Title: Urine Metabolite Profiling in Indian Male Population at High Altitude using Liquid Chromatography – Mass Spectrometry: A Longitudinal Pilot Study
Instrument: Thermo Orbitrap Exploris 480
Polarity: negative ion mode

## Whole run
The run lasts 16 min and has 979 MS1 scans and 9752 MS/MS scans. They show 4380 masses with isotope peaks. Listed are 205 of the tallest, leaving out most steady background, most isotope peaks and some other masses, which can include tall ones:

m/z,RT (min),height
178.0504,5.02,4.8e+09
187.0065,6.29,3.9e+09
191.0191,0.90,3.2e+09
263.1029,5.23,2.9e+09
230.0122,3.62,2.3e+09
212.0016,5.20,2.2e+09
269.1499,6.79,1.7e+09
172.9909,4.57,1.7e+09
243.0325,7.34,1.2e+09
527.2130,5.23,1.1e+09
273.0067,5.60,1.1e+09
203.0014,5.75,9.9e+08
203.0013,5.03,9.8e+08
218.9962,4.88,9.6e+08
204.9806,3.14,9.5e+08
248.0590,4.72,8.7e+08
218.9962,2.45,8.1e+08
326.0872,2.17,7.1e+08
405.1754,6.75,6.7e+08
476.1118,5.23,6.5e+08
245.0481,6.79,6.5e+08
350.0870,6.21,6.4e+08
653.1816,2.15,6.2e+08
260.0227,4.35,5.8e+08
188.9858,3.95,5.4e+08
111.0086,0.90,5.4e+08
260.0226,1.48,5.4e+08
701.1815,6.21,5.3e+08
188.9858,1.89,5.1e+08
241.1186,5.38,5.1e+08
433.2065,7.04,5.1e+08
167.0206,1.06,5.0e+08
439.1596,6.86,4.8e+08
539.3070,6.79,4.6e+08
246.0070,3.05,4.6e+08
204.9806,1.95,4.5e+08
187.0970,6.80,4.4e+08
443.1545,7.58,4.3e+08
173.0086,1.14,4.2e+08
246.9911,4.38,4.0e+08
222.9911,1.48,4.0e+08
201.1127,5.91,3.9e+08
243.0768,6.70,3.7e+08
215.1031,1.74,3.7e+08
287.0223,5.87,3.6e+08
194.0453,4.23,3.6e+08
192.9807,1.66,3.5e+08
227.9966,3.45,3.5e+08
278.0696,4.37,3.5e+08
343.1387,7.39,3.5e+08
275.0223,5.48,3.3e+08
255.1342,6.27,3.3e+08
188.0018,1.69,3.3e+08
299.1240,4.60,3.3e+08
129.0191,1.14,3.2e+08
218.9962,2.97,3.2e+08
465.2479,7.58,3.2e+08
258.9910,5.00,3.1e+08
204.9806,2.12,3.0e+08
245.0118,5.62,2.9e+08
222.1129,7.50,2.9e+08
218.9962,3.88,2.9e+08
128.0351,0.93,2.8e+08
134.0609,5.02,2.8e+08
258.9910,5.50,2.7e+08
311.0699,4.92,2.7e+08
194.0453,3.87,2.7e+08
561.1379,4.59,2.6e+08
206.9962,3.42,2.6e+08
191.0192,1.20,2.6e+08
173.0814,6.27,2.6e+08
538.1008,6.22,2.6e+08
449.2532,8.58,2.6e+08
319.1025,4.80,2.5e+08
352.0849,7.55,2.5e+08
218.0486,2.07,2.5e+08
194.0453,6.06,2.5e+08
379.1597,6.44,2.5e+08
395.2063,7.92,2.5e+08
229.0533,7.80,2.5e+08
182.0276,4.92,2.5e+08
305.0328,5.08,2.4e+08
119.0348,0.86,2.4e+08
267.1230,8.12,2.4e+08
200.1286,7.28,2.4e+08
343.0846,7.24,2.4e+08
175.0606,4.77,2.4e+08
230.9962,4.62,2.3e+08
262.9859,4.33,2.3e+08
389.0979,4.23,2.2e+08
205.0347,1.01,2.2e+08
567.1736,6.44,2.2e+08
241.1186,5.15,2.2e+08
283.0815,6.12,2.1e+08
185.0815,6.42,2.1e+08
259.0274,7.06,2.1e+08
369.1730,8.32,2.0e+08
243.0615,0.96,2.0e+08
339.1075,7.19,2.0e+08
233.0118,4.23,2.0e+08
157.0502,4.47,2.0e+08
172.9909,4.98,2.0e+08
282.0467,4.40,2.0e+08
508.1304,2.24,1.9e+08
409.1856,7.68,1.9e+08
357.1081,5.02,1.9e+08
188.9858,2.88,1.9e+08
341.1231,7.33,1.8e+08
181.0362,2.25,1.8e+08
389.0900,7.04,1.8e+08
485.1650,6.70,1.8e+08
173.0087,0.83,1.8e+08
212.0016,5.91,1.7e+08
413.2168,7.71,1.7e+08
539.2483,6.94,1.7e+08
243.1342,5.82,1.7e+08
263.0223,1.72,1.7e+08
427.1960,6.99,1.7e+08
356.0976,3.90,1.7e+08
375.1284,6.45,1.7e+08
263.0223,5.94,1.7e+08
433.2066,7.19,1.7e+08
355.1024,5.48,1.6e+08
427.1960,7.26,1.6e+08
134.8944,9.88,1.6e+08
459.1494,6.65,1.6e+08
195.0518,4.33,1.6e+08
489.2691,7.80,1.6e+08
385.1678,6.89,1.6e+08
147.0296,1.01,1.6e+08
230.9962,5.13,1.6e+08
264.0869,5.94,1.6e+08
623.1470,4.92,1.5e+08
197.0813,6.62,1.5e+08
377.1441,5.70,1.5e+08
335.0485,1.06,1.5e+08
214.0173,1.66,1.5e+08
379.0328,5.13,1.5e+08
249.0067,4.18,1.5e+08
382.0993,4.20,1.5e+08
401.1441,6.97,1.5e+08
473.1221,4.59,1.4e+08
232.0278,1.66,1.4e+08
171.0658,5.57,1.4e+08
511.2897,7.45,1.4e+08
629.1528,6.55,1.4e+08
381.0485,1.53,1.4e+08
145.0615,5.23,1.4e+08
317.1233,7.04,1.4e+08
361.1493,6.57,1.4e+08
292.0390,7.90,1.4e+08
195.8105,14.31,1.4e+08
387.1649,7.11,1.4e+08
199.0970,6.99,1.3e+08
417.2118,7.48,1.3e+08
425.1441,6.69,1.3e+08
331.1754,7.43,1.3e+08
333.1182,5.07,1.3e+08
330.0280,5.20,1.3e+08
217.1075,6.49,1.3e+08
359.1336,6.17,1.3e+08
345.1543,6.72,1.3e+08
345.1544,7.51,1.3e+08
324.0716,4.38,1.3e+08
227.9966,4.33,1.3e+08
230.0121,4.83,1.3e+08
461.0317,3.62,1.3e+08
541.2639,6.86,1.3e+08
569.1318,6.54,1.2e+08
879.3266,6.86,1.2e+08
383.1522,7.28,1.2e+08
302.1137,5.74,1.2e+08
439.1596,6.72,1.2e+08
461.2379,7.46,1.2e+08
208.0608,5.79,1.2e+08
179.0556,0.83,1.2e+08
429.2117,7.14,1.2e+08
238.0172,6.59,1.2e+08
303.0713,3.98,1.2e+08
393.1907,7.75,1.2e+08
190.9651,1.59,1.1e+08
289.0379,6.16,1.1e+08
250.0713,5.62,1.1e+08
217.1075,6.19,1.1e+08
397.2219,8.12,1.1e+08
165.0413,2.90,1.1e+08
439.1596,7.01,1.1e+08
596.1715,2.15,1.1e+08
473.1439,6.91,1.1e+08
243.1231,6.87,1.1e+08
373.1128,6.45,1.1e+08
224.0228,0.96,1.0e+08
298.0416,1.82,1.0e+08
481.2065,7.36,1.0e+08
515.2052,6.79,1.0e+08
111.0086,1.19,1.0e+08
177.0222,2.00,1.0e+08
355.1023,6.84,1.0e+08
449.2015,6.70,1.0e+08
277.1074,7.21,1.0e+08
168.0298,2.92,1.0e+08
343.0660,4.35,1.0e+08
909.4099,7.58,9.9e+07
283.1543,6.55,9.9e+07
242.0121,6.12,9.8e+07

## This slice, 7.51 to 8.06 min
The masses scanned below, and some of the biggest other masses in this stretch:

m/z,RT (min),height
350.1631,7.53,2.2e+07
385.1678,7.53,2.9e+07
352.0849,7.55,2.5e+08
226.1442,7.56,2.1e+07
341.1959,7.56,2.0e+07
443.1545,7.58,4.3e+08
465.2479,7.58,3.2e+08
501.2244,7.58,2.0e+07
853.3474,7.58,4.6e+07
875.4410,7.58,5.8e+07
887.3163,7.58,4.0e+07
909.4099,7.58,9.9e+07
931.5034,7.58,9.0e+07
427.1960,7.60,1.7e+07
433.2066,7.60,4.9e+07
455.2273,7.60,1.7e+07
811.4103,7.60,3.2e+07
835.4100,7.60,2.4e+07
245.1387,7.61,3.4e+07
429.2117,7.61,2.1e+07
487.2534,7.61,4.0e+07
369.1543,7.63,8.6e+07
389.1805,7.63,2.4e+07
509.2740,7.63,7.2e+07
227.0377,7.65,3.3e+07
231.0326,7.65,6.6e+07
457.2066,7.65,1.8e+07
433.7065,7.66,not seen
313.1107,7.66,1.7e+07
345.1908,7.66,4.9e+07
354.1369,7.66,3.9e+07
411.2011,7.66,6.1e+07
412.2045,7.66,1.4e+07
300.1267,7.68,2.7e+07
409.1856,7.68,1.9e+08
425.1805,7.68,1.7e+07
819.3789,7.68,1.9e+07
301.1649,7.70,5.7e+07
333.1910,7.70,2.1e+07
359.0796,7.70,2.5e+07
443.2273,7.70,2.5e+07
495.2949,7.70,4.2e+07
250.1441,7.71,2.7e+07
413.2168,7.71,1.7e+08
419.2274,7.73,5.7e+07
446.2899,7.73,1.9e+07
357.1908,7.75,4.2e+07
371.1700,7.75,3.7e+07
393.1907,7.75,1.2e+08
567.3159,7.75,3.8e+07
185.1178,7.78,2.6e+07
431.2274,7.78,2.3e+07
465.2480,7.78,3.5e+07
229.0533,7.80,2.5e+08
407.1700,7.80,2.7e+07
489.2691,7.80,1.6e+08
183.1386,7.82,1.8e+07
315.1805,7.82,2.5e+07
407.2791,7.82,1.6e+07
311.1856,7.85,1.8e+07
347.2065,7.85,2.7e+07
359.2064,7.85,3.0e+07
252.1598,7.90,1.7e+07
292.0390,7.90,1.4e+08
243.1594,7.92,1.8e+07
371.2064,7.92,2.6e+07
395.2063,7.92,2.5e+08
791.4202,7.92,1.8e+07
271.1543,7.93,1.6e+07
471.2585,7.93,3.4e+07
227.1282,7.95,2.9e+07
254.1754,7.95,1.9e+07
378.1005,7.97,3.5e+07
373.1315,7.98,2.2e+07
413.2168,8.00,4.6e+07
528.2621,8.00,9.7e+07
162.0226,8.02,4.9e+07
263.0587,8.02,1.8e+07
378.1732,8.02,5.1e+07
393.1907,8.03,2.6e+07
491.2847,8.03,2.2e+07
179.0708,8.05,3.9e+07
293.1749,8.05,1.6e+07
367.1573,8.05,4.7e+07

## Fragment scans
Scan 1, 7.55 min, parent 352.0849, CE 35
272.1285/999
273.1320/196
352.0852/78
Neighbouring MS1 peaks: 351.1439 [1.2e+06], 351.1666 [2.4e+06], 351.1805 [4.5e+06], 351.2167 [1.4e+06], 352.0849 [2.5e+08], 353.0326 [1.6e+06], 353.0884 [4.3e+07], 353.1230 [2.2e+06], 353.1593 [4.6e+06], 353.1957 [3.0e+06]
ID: Mass differences fit SO3 to 272.1285. C16H18NO6S-; most likely C16H19NO6S as [M-H]-. No structure assigned. (p = 0.79)

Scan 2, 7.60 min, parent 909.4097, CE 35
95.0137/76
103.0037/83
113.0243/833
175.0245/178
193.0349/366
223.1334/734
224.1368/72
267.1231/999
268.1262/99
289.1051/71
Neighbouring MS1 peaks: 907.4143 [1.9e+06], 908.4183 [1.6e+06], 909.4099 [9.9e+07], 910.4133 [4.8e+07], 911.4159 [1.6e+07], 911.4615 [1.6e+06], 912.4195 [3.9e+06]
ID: By mass alone: 113.0243 C5H5O3-, 103.0037 C3H3O4-, 95.0137 C5H3O2-. Possible markers: 113.0243 (hexuronic acid or hexose fragment).

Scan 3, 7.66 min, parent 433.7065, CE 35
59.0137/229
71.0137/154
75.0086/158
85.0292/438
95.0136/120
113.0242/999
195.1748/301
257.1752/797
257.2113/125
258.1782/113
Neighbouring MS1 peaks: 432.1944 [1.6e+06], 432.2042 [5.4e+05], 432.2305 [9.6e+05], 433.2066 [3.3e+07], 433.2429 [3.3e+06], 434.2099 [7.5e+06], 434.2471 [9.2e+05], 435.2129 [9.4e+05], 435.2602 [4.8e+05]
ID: By mass alone: 113.0242 C5H5O3-, 85.0292 C4H5O2-, 75.0086 C2H3O3-, 71.0137 C3H3O2-, 59.0137 C2H3O2-. Possible markers: 113.0242 (hexuronic acid or hexose fragment).

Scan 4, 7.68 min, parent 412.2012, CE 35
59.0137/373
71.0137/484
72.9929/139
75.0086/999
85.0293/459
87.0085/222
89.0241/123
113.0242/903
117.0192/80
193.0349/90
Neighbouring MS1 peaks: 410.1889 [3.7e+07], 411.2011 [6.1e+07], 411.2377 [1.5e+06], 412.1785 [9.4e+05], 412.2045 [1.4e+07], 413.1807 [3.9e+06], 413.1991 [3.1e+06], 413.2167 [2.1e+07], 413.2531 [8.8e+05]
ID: Candidate ion formulas, none certain: C17H36NO6P2- 0.52. Top candidate: [M-H]- of C17H37NO6P2. Assuming C17H36NO6P2-: peaks explained: 113.0242 C5H5O3-, 87.0085 C3H3O3-, 85.0293 C4H5O2-, 75.0086 C2H3O3-, 71.0137 C3H3O2-, 59.0137 C2H3O2-.

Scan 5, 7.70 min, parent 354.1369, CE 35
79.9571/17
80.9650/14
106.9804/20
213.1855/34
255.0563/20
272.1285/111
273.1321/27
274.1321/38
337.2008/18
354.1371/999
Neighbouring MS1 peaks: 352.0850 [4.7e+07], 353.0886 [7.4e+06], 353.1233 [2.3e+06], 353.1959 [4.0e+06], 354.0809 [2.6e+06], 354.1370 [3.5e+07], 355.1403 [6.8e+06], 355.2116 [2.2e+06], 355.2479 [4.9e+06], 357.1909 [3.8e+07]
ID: Not annotated.

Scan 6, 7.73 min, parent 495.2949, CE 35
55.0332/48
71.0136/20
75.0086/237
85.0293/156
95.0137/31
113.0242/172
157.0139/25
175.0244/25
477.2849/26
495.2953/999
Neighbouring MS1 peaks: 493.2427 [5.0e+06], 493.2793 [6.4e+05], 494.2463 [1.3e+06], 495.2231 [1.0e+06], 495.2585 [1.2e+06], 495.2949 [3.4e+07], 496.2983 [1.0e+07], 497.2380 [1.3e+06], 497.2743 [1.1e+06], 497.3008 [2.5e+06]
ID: Mass differences fit H2O to 477.2849. Peaks explained: 477.2849 C27H41O7-, 157.0139 C6H5O5-, 113.0242 C5H5O3-, 95.0137 C5H3O2-, 85.0293 C4H5O2-, 75.0086 C2H3O3-. Tentatively Pregnanediol glucuronide, CC(O)C1CCC2C3CCC4CC(OC5OC(C(=O)O)C(O)C(O)C5O)CCC4(C)C3CCC12C or a related isomer (C27H44O8, [M-H]-). (p = 0.59)

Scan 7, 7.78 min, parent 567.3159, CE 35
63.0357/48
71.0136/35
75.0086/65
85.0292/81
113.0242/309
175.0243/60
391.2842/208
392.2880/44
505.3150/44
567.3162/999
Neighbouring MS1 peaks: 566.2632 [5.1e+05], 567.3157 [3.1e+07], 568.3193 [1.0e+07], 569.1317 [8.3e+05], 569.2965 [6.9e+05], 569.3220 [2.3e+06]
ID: Mass differences fit C6H8O6 to 391.2842. Assigned ions: 391.2842 C24H39O4-, 113.0242 C5H5O3-, 85.0292 C4H5O2-, 75.0086 C2H3O3-. Tentatively chenodeoxycholoyl-24-O-(beta-glucuronate), CC(CCC(=O)OC1OC(C(=O)O)C(O)C(O)C1O)C1CCC2C3C(O)CC4CC(O)CCC4(C)C3CCC12C or a related isomer (C30H48O10, [M-H]-). (p = 0.52). Class: Steroids and steroid derivatives.
Structure candidates for C30H48O10 [M-H]-, most likely first: chenodeoxycholoyl-24-O-(beta-glucuronate), CC(CCC(=O)OC1OC(C(=O)O)C(O)C(O)C1O)C1CCC2C3C(O)CC4CC(O)CCC4(C)C3CCC12C 24%; deoxycholoyl-24-O-(beta-glucuronate), CC(CCC(=O)OC1OC(C(=O)O)C(O)C(O)C1O)C1CCC2C3CCC4CC(O)CCC4(C)C3CC(O)C12C 10%; hyodeoxycholoyl-24-O-(beta-glucuronate), CC(CCC(=O)OC1OC(C(=O)O)C(O)C(O)C1O)C1CCC2C3CC(O)C4CC(O)CCC4(C)C3CCC12C 8%; hyodeoxycholate 6-O-(beta-glucuronate), CC(CCC(=O)O)C1CCC2C3CC(OC4OC(C(=O)O)C(O)C(O)C4O)C4CC(O)CCC4(C)C3CCC12C 7%; something else 51%

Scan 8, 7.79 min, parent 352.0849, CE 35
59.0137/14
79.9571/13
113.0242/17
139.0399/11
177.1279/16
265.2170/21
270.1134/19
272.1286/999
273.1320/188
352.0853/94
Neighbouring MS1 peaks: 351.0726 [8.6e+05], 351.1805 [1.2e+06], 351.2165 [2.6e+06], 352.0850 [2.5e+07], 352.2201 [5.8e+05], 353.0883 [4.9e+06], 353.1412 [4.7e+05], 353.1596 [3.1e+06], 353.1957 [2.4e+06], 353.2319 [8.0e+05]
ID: C16H18NO6S-; most likely C16H19NO6S as [M-H]-. No structure assigned. (p = 0.79)

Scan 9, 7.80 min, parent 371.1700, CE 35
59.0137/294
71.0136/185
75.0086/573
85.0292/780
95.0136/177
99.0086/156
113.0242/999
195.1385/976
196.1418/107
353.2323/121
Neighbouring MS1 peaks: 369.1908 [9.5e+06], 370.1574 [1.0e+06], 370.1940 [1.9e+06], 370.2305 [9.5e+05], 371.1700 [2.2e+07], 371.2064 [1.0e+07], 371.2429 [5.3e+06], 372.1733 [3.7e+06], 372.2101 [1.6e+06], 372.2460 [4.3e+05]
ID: C18H27O8-; most likely C18H28O8 as [M-H]-. No structure assigned. (p = 0.99) Class: Organooxygen compounds.

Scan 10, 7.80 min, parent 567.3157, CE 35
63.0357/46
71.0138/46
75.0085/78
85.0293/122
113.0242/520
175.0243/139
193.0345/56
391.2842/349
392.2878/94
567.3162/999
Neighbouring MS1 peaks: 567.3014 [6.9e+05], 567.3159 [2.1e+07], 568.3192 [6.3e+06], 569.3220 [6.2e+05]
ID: The ion is C30H47O10-. (p = 1.00) Class: Steroids and steroid derivatives.

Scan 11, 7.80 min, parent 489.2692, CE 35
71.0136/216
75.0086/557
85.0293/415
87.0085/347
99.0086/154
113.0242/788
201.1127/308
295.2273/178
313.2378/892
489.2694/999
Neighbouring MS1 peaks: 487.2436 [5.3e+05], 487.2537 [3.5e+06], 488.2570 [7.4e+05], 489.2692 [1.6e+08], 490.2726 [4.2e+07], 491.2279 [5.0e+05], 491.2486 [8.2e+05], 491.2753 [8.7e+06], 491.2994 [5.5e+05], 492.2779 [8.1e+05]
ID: Peaks explained: 313.2378 C18H33O4-, 113.0242 C5H5O3-, 75.0086 C2H3O3-. C24H41O10-; most likely C24H42O10 as [M-H]-. No structure assigned. (p = 1.00).
Structure candidates for C24H42O10 [M-H]-, most likely first: 9-Hydroxy-10-O-glucuronoside-12Z-octadecenoate, CCCCCC=CCC(OC1OC(C(=O)O)C(O)C(O)C1O)C(O)CCCCCCCC(=O)O 11%; 12-Hydroxy-13-O-glucuronoside-octadec-9Z-enoate, CCCCCC(O)C(CC=CCCCCCCCC(=O)O)OC1OC(C(=O)O)C(O)C(O)C1O 8%; 10-Hydroxy-octadec-12Z-enoate-9-glucuronide, CCCCCC=CCC(O)C(CCCCCCCC(=O)O)OC1OC(C(=O)O)C(O)C(O)C1O 7%; 12-O-Glucuronoside-13-hydroxyoctadec-9Z-enoate, CCCCCC(OC1OC(C(=O)O)C(O)C(O)C1O)C(O)CC=CCCCCCCCC(=O)O 3%; something else 71%

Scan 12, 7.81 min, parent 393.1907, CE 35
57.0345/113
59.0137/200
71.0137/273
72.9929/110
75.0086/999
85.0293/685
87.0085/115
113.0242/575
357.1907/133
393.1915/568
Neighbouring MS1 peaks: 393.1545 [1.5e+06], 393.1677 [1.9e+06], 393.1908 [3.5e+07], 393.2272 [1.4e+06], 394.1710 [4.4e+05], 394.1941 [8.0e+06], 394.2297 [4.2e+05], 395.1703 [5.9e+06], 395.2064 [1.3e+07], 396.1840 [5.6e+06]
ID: Peaks explained: 113.0242 C5H5O3-, 85.0293 C4H5O2-, 75.0086 C2H3O3-. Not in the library, but it fragments like 19-norandrosterone glucuronide (CC12CCC3C4CCC(OC5OC(C(=O)O)C(O)C(O)C5O)CC4CCC3C1CCC2=O) offset by -58.0419 = -C3H6O. 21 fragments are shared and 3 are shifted. Likely C21H30O7, observed as [M-H]-. The link is tentative.

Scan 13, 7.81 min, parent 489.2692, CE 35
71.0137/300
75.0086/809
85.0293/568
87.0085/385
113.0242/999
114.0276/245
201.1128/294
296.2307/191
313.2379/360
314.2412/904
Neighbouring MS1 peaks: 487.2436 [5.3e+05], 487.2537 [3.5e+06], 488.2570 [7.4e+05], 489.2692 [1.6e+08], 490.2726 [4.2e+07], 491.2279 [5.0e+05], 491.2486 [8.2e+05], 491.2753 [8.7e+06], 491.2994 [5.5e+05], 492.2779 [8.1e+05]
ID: Fragment formulas: 113.0242 C5H5O3-, 85.0293 C4H5O2-, 75.0086 C2H3O3-. C24H41O10-; most likely C24H42O10 as [M-H]-. No structure assigned. (p = 0.96).
Structure candidates for C24H42O10 [M-H]-, most likely first: 9-Hydroxy-10-O-glucuronoside-12Z-octadecenoate, CCCCCC=CCC(OC1OC(C(=O)O)C(O)C(O)C1O)C(O)CCCCCCCC(=O)O 11%; 12-Hydroxy-13-O-glucuronoside-octadec-9Z-enoate, CCCCCC(O)C(CC=CCCCCCCCC(=O)O)OC1OC(C(=O)O)C(O)C(O)C1O 8%; 10-Hydroxy-octadec-12Z-enoate-9-glucuronide, CCCCCC=CCC(O)C(CCCCCCCC(=O)O)OC1OC(C(=O)O)C(O)C(O)C1O 7%; 12-O-Glucuronoside-13-hydroxyoctadec-9Z-enoate, CCCCCC(OC1OC(C(=O)O)C(O)C(O)C1O)C(O)CC=CCCCCCCCC(=O)O 3%; something else 71%

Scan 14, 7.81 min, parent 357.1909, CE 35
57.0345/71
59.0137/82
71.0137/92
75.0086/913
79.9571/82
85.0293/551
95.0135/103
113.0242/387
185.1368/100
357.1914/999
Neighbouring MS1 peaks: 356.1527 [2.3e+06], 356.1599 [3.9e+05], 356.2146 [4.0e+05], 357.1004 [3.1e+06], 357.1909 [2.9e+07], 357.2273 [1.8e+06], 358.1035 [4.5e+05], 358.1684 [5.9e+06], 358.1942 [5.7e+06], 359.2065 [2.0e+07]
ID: Peaks explained: 113.0242 C5H5O3-, 95.0135 C5H3O2-, 85.0293 C4H5O2-, 75.0086 C2H3O3-. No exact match. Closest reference: boldenone glucuronide, CC12C=CC(=O)C=C1CCC1C2CCC2(C)C(OC3OC(C(=O)O)C(O)C(O)C3O)CCC12 ([M-H]- 461.2181), shifted by -104.0262 (-C7H4O). (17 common, 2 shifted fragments) That gives C18H30O7 ([M-H]-). The scaffold is a hypothesis.

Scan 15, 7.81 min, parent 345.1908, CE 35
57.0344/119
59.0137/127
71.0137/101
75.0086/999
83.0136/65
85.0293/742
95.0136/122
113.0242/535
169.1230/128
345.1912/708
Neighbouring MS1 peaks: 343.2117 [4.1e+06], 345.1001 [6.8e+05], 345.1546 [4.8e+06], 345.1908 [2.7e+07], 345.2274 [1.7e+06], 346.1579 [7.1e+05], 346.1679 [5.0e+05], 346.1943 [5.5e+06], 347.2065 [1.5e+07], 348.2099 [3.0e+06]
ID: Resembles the [M-H]- spectrum of 19-nortestosterone glucuronide (CC12CCC3C4CCC(=O)C=C4CCC3C1CCC2OC1OC(C(=O)O)C(O)C(O)C1O, m/z 449.2181); the precursor differs by -C7H4O. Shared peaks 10, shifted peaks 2. Formula C17H30O7, [M-H]-. Treat the relationship as a lead only.

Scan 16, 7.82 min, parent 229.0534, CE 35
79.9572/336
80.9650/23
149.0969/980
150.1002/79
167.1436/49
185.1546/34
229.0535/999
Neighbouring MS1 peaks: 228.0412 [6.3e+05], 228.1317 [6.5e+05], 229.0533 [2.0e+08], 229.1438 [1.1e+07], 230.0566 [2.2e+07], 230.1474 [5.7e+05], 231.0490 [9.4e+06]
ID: C10H13O4S-; most likely C10H14O4S as [M-H]-. No structure assigned. (p = 1.00).
Structure candidates for C10H14O4S [M-H]-, most likely first: thymol sulfate, Cc1ccc(C(C)C)c(OS(=O)(=O)O)c1 10%; (2-methyl-5-propan-2-ylphenyl) hydrogen sulfate, Cc1ccc(C(C)C)cc1OS(=O)(=O)O 9%; something else 81%

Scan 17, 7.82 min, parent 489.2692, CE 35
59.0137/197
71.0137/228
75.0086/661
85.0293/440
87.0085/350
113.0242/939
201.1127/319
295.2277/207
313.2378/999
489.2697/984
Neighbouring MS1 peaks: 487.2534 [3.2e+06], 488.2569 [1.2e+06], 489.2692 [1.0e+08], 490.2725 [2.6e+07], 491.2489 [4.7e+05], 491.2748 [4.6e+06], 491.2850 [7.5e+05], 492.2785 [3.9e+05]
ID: C24H41O10-; most likely C24H42O10 as [M-H]-. No structure assigned. (p = 1.00).
Structure candidates for C24H42O10 [M-H]-, most likely first: 9-Hydroxy-10-O-glucuronoside-12Z-octadecenoate, CCCCCC=CCC(OC1OC(C(=O)O)C(O)C(O)C1O)C(O)CCCCCCCC(=O)O 11%; 12-Hydroxy-13-O-glucuronoside-octadec-9Z-enoate, CCCCCC(O)C(CC=CCCCCCCCC(=O)O)OC1OC(C(=O)O)C(O)C(O)C1O 8%; 10-Hydroxy-octadec-12Z-enoate-9-glucuronide, CCCCCC=CCC(O)C(CCCCCCCC(=O)O)OC1OC(C(=O)O)C(O)C(O)C1O 7%; 12-O-Glucuronoside-13-hydroxyoctadec-9Z-enoate, CCCCCC(OC1OC(C(=O)O)C(O)C(O)C1O)C(O)CC=CCCCCCCCC(=O)O 3%; something else 71%

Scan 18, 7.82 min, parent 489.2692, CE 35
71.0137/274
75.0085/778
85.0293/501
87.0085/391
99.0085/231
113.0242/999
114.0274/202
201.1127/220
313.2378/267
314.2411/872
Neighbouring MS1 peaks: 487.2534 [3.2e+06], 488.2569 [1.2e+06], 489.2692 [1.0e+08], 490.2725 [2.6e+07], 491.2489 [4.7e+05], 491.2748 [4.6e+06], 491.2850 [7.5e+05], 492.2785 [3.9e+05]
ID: C24H41O10-; most likely C24H42O10 as [M-H]-. No structure assigned. (p = 0.96).
Structure candidates for C24H42O10 [M-H]-, most likely first: 9-Hydroxy-10-O-glucuronoside-12Z-octadecenoate, CCCCCC=CCC(OC1OC(C(=O)O)C(O)C(O)C1O)C(O)CCCCCCCC(=O)O 11%; 12-Hydroxy-13-O-glucuronoside-octadec-9Z-enoate, CCCCCC(O)C(CC=CCCCCCCCC(=O)O)OC1OC(C(=O)O)C(O)C(O)C1O 8%; 10-Hydroxy-octadec-12Z-enoate-9-glucuronide, CCCCCC=CCC(O)C(CCCCCCCC(=O)O)OC1OC(C(=O)O)C(O)C(O)C1O 7%; 12-O-Glucuronoside-13-hydroxyoctadec-9Z-enoate, CCCCCC(OC1OC(C(=O)O)C(O)C(O)C1O)C(O)CC=CCCCCCCCC(=O)O 3%; something else 71%

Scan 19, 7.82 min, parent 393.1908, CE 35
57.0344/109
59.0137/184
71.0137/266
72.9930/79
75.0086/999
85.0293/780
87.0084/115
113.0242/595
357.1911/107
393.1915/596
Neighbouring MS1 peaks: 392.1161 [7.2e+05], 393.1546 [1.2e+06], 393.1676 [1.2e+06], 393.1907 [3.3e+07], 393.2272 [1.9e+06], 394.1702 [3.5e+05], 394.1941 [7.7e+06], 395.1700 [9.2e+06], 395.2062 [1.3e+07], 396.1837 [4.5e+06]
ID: Peaks explained: 85.0293 C4H5O2-, 75.0086 C2H3O3-. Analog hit: 19-norandrosterone glucuronide | CC12CCC3C4CCC(OC5OC(C(=O)O)C(O)C(O)C5O)CC4CCC3C1CCC2=O | [M-H]- | delta -58.0419 | -C3H6O. 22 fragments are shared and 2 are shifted. That gives C21H30O7 ([M-H]-). The formula is firmer than the structure.

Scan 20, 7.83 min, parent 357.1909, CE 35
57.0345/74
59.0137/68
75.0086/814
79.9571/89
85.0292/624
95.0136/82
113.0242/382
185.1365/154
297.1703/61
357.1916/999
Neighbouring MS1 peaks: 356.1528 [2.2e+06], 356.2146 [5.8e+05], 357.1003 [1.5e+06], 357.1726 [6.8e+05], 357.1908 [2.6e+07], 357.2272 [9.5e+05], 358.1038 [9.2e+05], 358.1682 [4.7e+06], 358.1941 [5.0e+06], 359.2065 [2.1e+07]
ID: Fragment formulas: 113.0242 C5H5O3-, 95.0136 C5H3O2-, 85.0292 C4H5O2-, 75.0086 C2H3O3-, 59.0137 C2H3O2-, 57.0345 C3H5O-. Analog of boldenone glucuronide (CC12C=CC(=O)C=C1CCC1C2CCC2(C)C(OC3OC(C(=O)O)C(O)C(O)C3O)CCC12); mass difference -104.0262, -C7H4O. (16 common, 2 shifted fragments) Likely C18H30O7, observed as [M-H]-. Treat the relationship as a lead only.

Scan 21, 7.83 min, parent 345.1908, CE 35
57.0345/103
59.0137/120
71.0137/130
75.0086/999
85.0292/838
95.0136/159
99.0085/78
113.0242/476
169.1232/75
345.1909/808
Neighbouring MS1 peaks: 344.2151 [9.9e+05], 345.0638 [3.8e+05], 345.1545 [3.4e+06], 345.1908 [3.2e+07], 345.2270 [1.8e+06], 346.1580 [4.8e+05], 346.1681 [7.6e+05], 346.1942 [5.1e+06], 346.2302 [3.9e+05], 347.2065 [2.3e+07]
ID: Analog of 19-nortestosterone glucuronide (CC12CCC3C4CCC(=O)C=C4CCC3C1CCC2OC1OC(C(=O)O)C(O)C(O)C1O); mass difference -104.0262, -C7H4O. (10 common, 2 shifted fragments) Likely C17H30O7, observed as [M-H]-. The formula is firmer than the structure.

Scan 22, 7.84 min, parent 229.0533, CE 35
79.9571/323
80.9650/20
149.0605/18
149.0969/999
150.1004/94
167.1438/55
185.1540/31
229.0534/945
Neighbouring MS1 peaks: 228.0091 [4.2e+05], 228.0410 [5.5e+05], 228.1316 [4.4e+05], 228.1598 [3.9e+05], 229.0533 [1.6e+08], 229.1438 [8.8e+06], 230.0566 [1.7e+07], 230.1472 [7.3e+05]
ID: C10H13O4S-; most likely C10H14O4S as [M-H]-. No structure assigned. (p = 1.00).
Structure candidates for C10H14O4S [M-H]-, most likely first: thymol sulfate, Cc1ccc(C(C)C)c(OS(=O)(=O)O)c1 10%; (2-methyl-5-propan-2-ylphenyl) hydrogen sulfate, Cc1ccc(C(C)C)cc1OS(=O)(=O)O 9%; something else 81%

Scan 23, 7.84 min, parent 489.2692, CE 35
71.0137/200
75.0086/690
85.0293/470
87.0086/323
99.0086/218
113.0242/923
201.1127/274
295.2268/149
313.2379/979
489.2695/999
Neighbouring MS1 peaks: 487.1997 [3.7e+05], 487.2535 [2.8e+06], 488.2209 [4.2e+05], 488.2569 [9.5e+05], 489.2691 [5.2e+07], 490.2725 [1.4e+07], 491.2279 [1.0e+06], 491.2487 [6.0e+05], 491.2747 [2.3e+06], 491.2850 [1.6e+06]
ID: C24H41O10-; most likely C24H42O10 as [M-H]-. No structure assigned. (p = 1.00).
Structure candidates for C24H42O10 [M-H]-, most likely first: 9-Hydroxy-10-O-glucuronoside-12Z-octadecenoate, CCCCCC=CCC(OC1OC(C(=O)O)C(O)C(O)C1O)C(O)CCCCCCCC(=O)O 11%; 12-Hydroxy-13-O-glucuronoside-octadec-9Z-enoate, CCCCCC(O)C(CC=CCCCCCCCC(=O)O)OC1OC(C(=O)O)C(O)C(O)C1O 8%; 10-Hydroxy-octadec-12Z-enoate-9-glucuronide, CCCCCC=CCC(O)C(CCCCCCCC(=O)O)OC1OC(C(=O)O)C(O)C(O)C1O 7%; 12-O-Glucuronoside-13-hydroxyoctadec-9Z-enoate, CCCCCC(OC1OC(C(=O)O)C(O)C(O)C1O)C(O)CC=CCCCCCCCC(=O)O 3%; something else 71%

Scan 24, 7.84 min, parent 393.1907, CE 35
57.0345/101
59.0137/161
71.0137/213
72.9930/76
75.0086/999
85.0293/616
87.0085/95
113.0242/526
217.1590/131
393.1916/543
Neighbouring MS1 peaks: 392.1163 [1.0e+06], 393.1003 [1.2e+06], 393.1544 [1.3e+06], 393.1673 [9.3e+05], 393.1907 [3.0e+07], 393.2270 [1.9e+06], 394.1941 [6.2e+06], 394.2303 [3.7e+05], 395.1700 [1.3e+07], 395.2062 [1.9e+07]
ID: Peaks explained: 85.0293 C4H5O2-, 75.0086 C2H3O3-. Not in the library, but it fragments like 19-norandrosterone glucuronide (CC12CCC3C4CCC(OC5OC(C(=O)O)C(O)C(O)C5O)CC4CCC3C1CCC2=O) offset by -58.0419 = -C3H6O. 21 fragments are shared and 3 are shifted. Formula C21H30O7, [M-H]-. The scaffold is a hypothesis.

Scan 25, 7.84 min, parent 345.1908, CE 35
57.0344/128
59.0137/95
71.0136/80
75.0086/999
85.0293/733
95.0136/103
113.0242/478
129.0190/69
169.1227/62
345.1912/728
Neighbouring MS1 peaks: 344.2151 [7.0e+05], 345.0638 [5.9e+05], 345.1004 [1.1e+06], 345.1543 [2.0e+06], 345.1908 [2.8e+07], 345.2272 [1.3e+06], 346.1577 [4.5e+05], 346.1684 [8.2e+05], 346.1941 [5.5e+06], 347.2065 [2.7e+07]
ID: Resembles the [M-H]- spectrum of 19-nortestosterone glucuronide (CC12CCC3C4CCC(=O)C=C4CCC3C1CCC2OC1OC(C(=O)O)C(O)C(O)C1O, m/z 449.2181); the precursor differs by -C7H4O. 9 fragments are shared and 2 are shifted. Ion C17H29O7-, neutral C17H30O7. The scaffold is a hypothesis.

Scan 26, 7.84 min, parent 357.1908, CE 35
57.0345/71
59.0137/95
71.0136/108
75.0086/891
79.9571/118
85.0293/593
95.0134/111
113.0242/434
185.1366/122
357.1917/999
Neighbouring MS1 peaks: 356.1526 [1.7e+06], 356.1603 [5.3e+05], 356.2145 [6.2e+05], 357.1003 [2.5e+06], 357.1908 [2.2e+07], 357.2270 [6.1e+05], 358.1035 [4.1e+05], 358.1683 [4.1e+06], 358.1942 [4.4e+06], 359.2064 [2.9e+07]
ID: Assigned ions: 113.0242 C5H5O3-, 95.0134 C5H3O2-, 85.0293 C4H5O2-, 75.0086 C2H3O3-, 71.0136 C3H3O2-, 59.0137 C2H3O2-. The ion is C18H29O7-. (p = 1.00)

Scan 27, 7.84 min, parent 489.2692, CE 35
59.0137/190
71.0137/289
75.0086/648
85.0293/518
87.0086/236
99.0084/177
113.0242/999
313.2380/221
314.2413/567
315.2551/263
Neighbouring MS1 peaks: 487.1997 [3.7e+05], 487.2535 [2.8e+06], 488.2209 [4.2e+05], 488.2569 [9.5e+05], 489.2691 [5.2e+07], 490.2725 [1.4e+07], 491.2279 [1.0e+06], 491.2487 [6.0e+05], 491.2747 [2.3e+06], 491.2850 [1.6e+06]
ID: Peaks explained: 113.0242 C5H5O3-, 85.0293 C4H5O2-, 75.0086 C2H3O3-. C24H41O10-; most likely C24H42O10 as [M-H]-. No structure assigned. (p = 0.96).
Structure candidates for C24H42O10 [M-H]-, most likely first: 9-Hydroxy-10-O-glucuronoside-12Z-octadecenoate, CCCCCC=CCC(OC1OC(C(=O)O)C(O)C(O)C1O)C(O)CCCCCCCC(=O)O 11%; 12-Hydroxy-13-O-glucuronoside-octadec-9Z-enoate, CCCCCC(O)C(CC=CCCCCCCCC(=O)O)OC1OC(C(=O)O)C(O)C(O)C1O 8%; 10-Hydroxy-octadec-12Z-enoate-9-glucuronide, CCCCCC=CCC(O)C(CCCCCCCC(=O)O)OC1OC(C(=O)O)C(O)C(O)C1O 7%; 12-O-Glucuronoside-13-hydroxyoctadec-9Z-enoate, CCCCCC(OC1OC(C(=O)O)C(O)C(O)C1O)C(O)CC=CCCCCCCCC(=O)O 3%; something else 71%

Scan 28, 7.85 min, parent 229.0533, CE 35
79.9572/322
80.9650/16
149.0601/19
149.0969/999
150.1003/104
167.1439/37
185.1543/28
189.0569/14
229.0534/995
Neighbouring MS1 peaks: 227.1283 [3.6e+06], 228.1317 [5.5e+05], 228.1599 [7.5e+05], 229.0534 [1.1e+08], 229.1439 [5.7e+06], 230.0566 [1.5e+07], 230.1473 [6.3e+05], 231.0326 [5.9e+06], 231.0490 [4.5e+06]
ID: C10H13O4S-; most likely C10H14O4S as [M-H]-. No structure assigned. (p = 1.00).
Structure candidates for C10H14O4S [M-H]-, most likely first: thymol sulfate, Cc1ccc(C(C)C)c(OS(=O)(=O)O)c1 10%; (2-methyl-5-propan-2-ylphenyl) hydrogen sulfate, Cc1ccc(C(C)C)cc1OS(=O)(=O)O 9%; something else 81%

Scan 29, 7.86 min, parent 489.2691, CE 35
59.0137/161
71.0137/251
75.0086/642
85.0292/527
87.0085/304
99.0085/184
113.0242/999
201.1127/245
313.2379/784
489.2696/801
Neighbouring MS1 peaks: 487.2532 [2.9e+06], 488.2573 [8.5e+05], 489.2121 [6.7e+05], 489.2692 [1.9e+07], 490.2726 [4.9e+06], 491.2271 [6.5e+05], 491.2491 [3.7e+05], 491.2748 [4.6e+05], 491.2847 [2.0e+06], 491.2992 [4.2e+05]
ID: Peaks explained: 313.2379 C18H33O4-, 113.0242 C5H5O3-. C24H41O10-; most likely C24H42O10 as [M-H]-. No structure assigned. (p = 1.00). Class: Fatty Acyls.
Structure candidates for C24H42O10 [M-H]-, most likely first: 9-Hydroxy-10-O-glucuronoside-12Z-octadecenoate, CCCCCC=CCC(OC1OC(C(=O)O)C(O)C(O)C1O)C(O)CCCCCCCC(=O)O 11%; 12-Hydroxy-13-O-glucuronoside-octadec-9Z-enoate, CCCCCC(O)C(CC=CCCCCCCCC(=O)O)OC1OC(C(=O)O)C(O)C(O)C1O 8%; 10-Hydroxy-octadec-12Z-enoate-9-glucuronide, CCCCCC=CCC(O)C(CCCCCCCC(=O)O)OC1OC(C(=O)O)C(O)C(O)C1O 7%; 12-O-Glucuronoside-13-hydroxyoctadec-9Z-enoate, CCCCCC(OC1OC(C(=O)O)C(O)C(O)C1O)C(O)CC=CCCCCCCCC(=O)O 3%; something else 71%

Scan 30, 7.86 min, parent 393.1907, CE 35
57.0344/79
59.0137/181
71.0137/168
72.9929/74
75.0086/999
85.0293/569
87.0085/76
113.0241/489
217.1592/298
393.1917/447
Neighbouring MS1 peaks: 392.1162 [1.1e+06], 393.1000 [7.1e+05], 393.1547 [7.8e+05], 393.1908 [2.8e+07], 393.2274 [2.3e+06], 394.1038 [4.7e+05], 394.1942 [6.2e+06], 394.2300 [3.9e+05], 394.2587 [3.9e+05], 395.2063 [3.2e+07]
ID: Assigned ions: 85.0293 C4H5O2-, 75.0086 C2H3O3-. Level 3: related to the [M-H]- ion of 19-norandrosterone glucuronide, CC12CCC3C4CCC(OC5OC(C(=O)O)C(O)C(O)C5O)CC4CCC3C1CCC2=O, with -C3H6O (-58.0419 Da). 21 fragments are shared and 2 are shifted. That gives C21H30O7 ([M-H]-). The link is tentative.

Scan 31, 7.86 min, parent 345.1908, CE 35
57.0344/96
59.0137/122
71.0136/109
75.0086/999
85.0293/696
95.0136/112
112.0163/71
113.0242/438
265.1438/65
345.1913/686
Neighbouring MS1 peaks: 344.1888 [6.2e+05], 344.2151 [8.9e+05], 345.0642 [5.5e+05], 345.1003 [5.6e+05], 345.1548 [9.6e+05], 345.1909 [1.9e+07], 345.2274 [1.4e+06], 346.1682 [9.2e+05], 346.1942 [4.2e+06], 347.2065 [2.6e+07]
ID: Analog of 19-nortestosterone glucuronide (CC12CCC3C4CCC(=O)C=C4CCC3C1CCC2OC1OC(C(=O)O)C(O)C(O)C1O); mass difference -104.0262, -C7H4O. (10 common, 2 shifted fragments) So [M-H]- of C17H30O7. The scaffold is a hypothesis.

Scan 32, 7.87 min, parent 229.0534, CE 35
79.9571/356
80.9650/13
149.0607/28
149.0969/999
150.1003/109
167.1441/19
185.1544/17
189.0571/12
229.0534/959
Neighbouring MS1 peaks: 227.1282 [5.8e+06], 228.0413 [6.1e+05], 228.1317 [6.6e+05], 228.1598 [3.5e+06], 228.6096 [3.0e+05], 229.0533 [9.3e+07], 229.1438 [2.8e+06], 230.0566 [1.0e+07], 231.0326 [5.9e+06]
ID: C10H13O4S-; most likely C10H14O4S as [M-H]-. No structure assigned. (p = 1.00). Class: Organic sulfuric acids and derivatives.
Structure candidates for C10H14O4S [M-H]-, most likely first: thymol sulfate, Cc1ccc(C(C)C)c(OS(=O)(=O)O)c1 10%; (2-methyl-5-propan-2-ylphenyl) hydrogen sulfate, Cc1ccc(C(C)C)cc1OS(=O)(=O)O 9%; something else 81%

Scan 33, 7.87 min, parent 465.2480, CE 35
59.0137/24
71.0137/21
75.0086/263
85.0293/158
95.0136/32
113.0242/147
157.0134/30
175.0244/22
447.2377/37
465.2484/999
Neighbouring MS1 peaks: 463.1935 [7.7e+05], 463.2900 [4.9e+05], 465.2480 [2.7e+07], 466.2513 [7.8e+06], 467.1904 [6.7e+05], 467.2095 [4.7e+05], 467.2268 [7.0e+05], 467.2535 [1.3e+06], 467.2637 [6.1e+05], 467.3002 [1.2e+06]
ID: Fragment formulas: 113.0242 C5H5O3-, 85.0293 C4H5O2-, 75.0086 C2H3O3-. C25H38O8, seen as [M-H]-. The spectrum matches Androsterone glucuronide, CC12CCC3C(CCC4CC(OC5OC(C(=O)O)C(O)C(O)C5O)CCC43C)C1CCC2=O (MSI level 2). A positional isomer or stereoisomer could give the same spectrum.

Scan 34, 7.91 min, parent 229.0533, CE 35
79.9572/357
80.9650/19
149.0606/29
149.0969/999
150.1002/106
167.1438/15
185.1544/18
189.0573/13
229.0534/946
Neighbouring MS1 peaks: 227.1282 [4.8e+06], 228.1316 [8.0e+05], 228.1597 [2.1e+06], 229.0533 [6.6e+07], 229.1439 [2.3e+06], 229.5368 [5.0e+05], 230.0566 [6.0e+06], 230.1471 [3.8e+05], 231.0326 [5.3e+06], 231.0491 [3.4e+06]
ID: C10H13O4S-; most likely C10H14O4S as [M-H]-. No structure assigned. (p = 1.00). Class: Organic sulfuric acids and derivatives.
Structure candidates for C10H14O4S [M-H]-, most likely first: thymol sulfate, Cc1ccc(C(C)C)c(OS(=O)(=O)O)c1 10%; (2-methyl-5-propan-2-ylphenyl) hydrogen sulfate, Cc1ccc(C(C)C)cc1OS(=O)(=O)O 9%; something else 81%

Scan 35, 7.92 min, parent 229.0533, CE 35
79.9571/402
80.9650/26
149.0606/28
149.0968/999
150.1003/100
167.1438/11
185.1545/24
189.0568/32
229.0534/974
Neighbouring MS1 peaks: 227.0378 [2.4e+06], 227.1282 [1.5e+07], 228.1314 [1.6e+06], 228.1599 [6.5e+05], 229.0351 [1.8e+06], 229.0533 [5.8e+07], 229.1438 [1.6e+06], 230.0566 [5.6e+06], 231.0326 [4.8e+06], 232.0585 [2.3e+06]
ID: C10H13O4S-; most likely C10H14O4S as [M-H]-. No structure assigned. (p = 1.00).
Structure candidates for C10H14O4S [M-H]-, most likely first: thymol sulfate, Cc1ccc(C(C)C)c(OS(=O)(=O)O)c1 10%; (2-methyl-5-propan-2-ylphenyl) hydrogen sulfate, Cc1ccc(C(C)C)cc1OS(=O)(=O)O 9%; something else 81%

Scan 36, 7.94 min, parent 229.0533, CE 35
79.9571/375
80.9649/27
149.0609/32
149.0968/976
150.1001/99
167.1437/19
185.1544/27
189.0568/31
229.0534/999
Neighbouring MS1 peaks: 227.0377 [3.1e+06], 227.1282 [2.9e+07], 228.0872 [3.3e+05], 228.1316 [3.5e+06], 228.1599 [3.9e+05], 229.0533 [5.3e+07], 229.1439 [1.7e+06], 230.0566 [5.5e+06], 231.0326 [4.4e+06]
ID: C10H13O4S-; most likely C10H14O4S as [M-H]-. No structure assigned. (p = 1.00).
Structure candidates for C10H14O4S [M-H]-, most likely first: thymol sulfate, Cc1ccc(C(C)C)c(OS(=O)(=O)O)c1 10%; (2-methyl-5-propan-2-ylphenyl) hydrogen sulfate, Cc1ccc(C(C)C)cc1OS(=O)(=O)O 9%; something else 81%

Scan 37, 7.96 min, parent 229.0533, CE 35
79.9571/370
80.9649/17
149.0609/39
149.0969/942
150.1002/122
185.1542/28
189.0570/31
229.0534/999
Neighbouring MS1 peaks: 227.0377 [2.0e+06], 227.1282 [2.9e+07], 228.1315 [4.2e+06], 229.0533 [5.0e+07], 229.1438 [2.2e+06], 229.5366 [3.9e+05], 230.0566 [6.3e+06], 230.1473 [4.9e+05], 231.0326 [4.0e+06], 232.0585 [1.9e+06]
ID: Assigned product ions: 149.0969 C10H13O-, 149.0609 C9H9O2-. C10H13O4S-; most likely C10H14O4S as [M-H]-. No structure assigned. (p = 1.00).
Structure candidates for C10H14O4S [M-H]-, most likely first: thymol sulfate, Cc1ccc(C(C)C)c(OS(=O)(=O)O)c1 10%; (2-methyl-5-propan-2-ylphenyl) hydrogen sulfate, Cc1ccc(C(C)C)cc1OS(=O)(=O)O 9%; something else 81%

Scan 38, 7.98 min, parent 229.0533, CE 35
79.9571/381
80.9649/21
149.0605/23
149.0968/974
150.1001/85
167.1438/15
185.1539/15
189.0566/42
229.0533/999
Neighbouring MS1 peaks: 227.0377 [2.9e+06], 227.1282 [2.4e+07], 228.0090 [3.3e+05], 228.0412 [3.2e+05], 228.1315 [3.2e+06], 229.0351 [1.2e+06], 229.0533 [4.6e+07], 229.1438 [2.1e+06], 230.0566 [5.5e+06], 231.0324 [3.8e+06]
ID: C10H13O4S-; most likely C10H14O4S as [M-H]-. No structure assigned. (p = 1.00). Class: Organic sulfuric acids and derivatives.
Structure candidates for C10H14O4S [M-H]-, most likely first: thymol sulfate, Cc1ccc(C(C)C)c(OS(=O)(=O)O)c1 10%; (2-methyl-5-propan-2-ylphenyl) hydrogen sulfate, Cc1ccc(C(C)C)cc1OS(=O)(=O)O 9%; something else 81%

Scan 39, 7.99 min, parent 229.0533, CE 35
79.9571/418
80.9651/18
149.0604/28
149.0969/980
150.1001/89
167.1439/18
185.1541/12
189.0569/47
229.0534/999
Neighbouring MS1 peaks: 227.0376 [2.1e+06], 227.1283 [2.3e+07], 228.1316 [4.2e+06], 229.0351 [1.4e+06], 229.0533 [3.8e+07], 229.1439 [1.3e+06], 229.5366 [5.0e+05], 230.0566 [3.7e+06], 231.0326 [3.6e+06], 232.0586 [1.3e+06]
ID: C10H13O4S-; most likely C10H14O4S as [M-H]-. No structure assigned. (p = 1.00).
Structure candidates for C10H14O4S [M-H]-, most likely first: thymol sulfate, Cc1ccc(C(C)C)c(OS(=O)(=O)O)c1 10%; (2-methyl-5-propan-2-ylphenyl) hydrogen sulfate, Cc1ccc(C(C)C)cc1OS(=O)(=O)O 9%; something else 81%

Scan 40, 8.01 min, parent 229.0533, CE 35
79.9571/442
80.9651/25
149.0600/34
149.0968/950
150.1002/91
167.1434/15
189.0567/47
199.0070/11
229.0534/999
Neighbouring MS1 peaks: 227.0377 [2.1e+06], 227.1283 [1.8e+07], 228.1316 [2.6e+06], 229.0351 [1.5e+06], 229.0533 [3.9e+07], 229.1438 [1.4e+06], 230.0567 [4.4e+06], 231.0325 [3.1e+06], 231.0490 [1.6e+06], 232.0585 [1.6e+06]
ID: C10H13O4S-; most likely C10H14O4S as [M-H]-. No structure assigned. (p = 1.00). Class: Organic sulfuric acids and derivatives.
Structure candidates for C10H14O4S [M-H]-, most likely first: thymol sulfate, Cc1ccc(C(C)C)c(OS(=O)(=O)O)c1 10%; (2-methyl-5-propan-2-ylphenyl) hydrogen sulfate, Cc1ccc(C(C)C)cc1OS(=O)(=O)O 9%; something else 81%

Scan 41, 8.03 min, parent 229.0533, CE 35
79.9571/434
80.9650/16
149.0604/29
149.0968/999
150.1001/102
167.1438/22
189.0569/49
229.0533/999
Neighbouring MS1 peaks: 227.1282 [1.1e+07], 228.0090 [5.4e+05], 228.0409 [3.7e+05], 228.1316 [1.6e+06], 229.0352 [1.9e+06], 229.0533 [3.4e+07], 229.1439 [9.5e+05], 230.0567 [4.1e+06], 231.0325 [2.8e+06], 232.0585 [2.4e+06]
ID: C10H13O4S-; most likely C10H14O4S as [M-H]-. No structure assigned. (p = 1.00).
Structure candidates for C10H14O4S [M-H]-, most likely first: thymol sulfate, Cc1ccc(C(C)C)c(OS(=O)(=O)O)c1 10%; (2-methyl-5-propan-2-ylphenyl) hydrogen sulfate, Cc1ccc(C(C)C)cc1OS(=O)(=O)O 9%; something else 81%

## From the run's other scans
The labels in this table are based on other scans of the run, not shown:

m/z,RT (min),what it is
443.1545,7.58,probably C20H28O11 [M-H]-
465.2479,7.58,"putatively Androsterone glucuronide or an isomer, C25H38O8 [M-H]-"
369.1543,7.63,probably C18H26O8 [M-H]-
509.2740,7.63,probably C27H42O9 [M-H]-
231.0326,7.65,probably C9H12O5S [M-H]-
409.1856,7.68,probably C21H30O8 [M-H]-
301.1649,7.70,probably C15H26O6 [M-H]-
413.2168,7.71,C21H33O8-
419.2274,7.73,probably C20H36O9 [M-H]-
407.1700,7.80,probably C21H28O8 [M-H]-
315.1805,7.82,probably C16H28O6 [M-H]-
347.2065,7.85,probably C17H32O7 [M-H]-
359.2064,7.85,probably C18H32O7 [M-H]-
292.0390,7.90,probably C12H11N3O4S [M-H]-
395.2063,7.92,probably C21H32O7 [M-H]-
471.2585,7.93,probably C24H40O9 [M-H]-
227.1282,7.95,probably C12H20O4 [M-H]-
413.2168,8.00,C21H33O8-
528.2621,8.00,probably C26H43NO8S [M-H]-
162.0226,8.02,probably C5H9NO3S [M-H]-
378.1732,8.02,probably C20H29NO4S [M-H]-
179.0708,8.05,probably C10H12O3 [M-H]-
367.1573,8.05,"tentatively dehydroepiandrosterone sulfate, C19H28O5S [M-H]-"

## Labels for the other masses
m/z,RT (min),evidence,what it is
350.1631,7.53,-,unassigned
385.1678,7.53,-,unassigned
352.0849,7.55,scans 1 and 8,probably C16H19NO6S [M-H]-
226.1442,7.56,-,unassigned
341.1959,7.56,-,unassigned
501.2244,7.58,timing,probably [M+Cl]- of the molecule that gives 465.2479 (putatively Androsterone glucuronide or an isomer)
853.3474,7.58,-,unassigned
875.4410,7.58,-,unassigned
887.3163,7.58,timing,probably [2M-H]- of the molecule that gives 443.1545 (C20H28O11)
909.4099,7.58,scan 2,unassigned
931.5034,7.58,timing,probably [2M-H]- of the molecule that gives 465.2479 (putatively Androsterone glucuronide or an isomer)
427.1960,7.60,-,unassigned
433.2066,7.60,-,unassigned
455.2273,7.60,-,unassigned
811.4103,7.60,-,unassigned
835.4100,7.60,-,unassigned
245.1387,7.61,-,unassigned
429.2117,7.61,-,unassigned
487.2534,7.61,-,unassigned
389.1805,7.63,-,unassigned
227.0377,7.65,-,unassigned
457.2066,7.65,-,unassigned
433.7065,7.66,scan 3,unassigned
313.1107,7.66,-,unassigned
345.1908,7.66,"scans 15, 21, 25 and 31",probably C17H30O7 [M-H]-
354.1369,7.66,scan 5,unassigned
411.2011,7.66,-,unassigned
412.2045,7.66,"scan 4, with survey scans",probably an isotope peak of 411.2011
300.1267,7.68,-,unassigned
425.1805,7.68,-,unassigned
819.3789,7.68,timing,probably [2M-H]- of the molecule that gives 409.1856 (C21H30O8)
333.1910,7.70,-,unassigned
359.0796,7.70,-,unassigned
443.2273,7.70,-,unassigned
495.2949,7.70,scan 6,"tentatively Pregnanediol glucuronide or an isomer, C27H44O8 [M-H]-"
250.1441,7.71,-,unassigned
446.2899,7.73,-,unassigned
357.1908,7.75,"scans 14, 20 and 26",probably C18H30O7 [M-H]-
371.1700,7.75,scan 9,probably C18H28O8 [M-H]-
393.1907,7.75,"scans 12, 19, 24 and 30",probably C21H30O7 [M-H]-
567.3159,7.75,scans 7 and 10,"tentatively chenodeoxycholoyl-24-O-(beta-glucuronate) or an isomer, C30H48O10 [M-H]-"
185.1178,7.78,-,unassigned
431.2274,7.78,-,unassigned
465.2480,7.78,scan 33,"putatively Androsterone glucuronide or an isomer, C25H38O8 [M-H]-"
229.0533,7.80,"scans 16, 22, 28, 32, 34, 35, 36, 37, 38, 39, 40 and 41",probably C10H14O4S [M-H]-
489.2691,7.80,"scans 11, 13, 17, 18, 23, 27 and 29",probably C24H42O10 [M-H]-
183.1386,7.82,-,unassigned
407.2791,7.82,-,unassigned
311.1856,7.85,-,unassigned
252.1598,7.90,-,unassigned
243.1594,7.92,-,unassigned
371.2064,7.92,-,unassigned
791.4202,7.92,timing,probably [2M-H]- of the molecule that gives 395.2063 (C21H32O7)
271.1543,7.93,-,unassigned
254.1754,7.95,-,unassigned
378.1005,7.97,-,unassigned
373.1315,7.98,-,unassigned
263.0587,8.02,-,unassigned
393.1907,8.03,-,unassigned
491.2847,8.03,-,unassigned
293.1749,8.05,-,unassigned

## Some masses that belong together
- At 7.58 min, 3 masses probably come from one molecule, putatively Androsterone glucuronide or an isomer (C25H38O8): 465.2479 [M-H]-, 501.2244 [M+Cl]- and 931.5034 [2M-H]-.
- At 7.58 min, 2 masses probably come from one molecule, C20H28O11: 443.1545 [M-H]- and 887.3163 [2M-H]-.
- At 7.68 min, 2 masses probably come from one molecule, C21H30O8: 409.1856 [M-H]- and 819.3789 [2M-H]-.
- At 7.92 min, 2 masses probably come from one molecule, C21H32O7: 395.2063 [M-H]- and 791.4202 [2M-H]-.